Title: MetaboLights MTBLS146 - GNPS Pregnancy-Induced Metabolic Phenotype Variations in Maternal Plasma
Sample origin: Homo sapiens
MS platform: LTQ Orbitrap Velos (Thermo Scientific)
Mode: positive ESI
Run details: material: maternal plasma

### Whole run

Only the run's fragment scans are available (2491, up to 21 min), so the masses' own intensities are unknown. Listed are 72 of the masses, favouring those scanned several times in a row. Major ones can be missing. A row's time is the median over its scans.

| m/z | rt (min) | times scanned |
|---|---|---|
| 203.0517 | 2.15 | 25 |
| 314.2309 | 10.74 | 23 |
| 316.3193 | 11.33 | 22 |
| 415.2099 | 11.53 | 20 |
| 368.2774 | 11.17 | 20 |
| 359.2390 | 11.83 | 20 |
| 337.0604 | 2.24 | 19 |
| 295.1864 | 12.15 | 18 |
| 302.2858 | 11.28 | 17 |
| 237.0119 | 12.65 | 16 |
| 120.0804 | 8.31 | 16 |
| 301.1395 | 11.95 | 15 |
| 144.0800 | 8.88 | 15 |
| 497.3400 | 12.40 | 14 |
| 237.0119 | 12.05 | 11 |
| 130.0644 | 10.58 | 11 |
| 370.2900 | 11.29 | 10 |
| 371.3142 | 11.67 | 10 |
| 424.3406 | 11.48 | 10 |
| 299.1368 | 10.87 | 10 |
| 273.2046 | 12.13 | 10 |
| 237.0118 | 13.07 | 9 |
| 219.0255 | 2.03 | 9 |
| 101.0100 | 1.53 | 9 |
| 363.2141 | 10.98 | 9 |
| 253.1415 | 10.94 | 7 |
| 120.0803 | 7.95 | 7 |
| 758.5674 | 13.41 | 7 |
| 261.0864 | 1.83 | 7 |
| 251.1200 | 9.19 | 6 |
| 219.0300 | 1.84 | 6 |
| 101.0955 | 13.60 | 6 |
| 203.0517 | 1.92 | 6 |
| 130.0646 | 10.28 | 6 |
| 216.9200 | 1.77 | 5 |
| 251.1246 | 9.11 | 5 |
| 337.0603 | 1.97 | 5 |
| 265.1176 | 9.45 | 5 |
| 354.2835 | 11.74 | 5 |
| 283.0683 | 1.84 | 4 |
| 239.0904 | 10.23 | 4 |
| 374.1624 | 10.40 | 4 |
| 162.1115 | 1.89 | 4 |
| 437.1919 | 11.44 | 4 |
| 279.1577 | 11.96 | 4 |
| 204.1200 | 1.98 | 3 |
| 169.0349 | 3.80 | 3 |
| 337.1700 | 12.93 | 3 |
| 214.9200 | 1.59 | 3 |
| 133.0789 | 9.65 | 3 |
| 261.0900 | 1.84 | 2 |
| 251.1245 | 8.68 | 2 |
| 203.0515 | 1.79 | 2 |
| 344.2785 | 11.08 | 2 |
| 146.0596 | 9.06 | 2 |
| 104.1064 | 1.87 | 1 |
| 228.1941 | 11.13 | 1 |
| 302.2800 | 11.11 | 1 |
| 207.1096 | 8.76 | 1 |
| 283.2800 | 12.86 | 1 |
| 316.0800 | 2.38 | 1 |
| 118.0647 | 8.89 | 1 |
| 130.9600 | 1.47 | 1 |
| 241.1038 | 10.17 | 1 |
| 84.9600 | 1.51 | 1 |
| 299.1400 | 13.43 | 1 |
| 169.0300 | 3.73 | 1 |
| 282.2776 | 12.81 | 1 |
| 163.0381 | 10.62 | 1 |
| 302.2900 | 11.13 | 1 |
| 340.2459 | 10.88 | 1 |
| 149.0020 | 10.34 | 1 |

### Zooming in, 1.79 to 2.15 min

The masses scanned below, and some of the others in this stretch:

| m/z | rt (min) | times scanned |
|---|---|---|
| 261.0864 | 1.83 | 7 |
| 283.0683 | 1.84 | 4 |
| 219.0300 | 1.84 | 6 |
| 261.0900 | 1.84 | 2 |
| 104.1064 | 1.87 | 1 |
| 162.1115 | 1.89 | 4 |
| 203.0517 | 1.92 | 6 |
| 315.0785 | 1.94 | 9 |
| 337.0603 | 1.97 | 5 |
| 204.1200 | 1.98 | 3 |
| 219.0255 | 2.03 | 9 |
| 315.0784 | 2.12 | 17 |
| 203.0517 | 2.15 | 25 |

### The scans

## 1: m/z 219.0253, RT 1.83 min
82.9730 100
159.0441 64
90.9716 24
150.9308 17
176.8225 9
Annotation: Reads as inorganic or metal-containing ion. (p = 0.65)

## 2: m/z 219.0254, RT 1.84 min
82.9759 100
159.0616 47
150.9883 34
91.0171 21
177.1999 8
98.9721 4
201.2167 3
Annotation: Reads as inorganic or metal-containing ion. A better scan would help confirm this. (p = 0.76)

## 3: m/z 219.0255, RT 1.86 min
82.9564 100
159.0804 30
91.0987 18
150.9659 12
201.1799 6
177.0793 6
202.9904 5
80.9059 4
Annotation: Reads as inorganic or metal-containing ion. A better scan would help confirm this. (p = 0.76)

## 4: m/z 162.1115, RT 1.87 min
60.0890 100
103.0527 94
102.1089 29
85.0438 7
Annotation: Best ion formula, uncertain: C7H16NO3+. A better scan would help confirm this. Much of the strong signal is not assigned to this ion.

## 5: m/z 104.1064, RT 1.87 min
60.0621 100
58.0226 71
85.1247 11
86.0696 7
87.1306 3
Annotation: Best ion formula, uncertain: C5H14NO+. Much of the strong signal is not assigned to this ion.

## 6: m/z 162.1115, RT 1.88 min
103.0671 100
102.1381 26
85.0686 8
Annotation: Best ion formula, uncertain: C7H16NO3+. Much of the strong signal is not assigned to this ion.

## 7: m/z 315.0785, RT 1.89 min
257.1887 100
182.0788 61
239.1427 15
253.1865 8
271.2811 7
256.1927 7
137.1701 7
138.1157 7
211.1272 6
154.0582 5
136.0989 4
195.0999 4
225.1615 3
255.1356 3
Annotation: Best ion formula, uncertain: C10H16N2NaO8+. A better scan would help confirm this. Much of the strong signal is not assigned to this ion.

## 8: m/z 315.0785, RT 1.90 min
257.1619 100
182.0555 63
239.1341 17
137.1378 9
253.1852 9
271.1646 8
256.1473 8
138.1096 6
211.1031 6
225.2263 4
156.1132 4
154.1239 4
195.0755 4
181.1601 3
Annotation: Best ion formula, uncertain: C10H16N2NaO8+. A better scan would help confirm this. Much of the strong signal is not assigned to this ion.

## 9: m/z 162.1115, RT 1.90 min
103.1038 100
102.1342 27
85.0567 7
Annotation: Best ion formula, uncertain: C7H16NO3+. A better scan would help confirm this. Much of the strong signal is not assigned to this ion.

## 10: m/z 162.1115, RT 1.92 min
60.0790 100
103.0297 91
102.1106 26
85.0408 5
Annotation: Best ion formula, uncertain: C7H16NO3+. Much of the strong signal is not assigned to this ion.

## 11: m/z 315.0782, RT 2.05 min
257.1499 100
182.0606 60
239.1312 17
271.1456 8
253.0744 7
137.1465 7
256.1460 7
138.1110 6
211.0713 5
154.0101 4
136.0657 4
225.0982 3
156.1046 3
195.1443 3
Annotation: Best ion formula, uncertain: C10H16N2NaO8+. A better scan would help confirm this. Much of the strong signal is not assigned to this ion.

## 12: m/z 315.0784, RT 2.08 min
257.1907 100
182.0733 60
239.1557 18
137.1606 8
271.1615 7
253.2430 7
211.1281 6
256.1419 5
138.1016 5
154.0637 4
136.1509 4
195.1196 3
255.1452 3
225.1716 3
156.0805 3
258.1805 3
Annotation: Best ion formula, uncertain: C10H16N2NaO8+. A better scan would help confirm this. Much of the strong signal is not assigned to this ion.

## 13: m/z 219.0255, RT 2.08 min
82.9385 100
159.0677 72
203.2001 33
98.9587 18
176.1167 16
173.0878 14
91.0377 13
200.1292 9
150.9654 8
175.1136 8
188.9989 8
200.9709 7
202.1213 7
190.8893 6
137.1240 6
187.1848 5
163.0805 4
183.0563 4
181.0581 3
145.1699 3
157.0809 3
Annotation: Reads as inorganic or metal-containing ion. A better scan would help confirm this. (p = 0.78)

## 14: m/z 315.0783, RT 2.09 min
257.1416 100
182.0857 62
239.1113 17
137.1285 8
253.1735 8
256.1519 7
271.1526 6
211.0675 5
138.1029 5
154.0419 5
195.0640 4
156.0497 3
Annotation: Best ion formula, uncertain: C10H16N2NaO8+. A better scan would help confirm this. Much of the strong signal is not assigned to this ion.

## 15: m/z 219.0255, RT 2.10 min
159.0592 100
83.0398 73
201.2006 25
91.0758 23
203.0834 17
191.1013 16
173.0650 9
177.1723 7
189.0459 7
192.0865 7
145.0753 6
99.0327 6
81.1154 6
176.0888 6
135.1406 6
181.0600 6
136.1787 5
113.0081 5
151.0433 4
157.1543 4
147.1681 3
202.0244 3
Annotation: Reads as inorganic or metal-containing ion. A better scan would help confirm this. (p = 0.75)

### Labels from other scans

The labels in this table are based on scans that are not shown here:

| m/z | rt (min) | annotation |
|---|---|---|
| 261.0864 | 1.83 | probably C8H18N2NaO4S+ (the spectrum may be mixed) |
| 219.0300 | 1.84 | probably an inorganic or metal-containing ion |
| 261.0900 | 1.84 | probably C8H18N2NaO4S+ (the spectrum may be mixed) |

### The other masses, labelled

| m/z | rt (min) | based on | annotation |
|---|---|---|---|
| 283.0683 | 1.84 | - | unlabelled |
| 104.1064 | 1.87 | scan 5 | tentatively C5H14NO+ (the spectrum may be mixed) |
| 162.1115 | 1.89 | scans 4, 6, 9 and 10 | tentatively C7H16NO3+ (the spectrum may be mixed) |
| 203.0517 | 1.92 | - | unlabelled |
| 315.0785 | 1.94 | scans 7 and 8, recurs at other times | tentatively C10H16N2NaO8+ (the spectrum may be mixed) (perhaps background, or a peak's tail) |
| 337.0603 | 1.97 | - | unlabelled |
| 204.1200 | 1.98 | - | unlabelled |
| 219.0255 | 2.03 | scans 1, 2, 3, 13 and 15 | probably an inorganic or metal-containing ion |
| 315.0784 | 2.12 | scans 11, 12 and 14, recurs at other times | tentatively C10H16N2NaO8+ (the spectrum may be mixed) (perhaps background, or a peak's tail) |
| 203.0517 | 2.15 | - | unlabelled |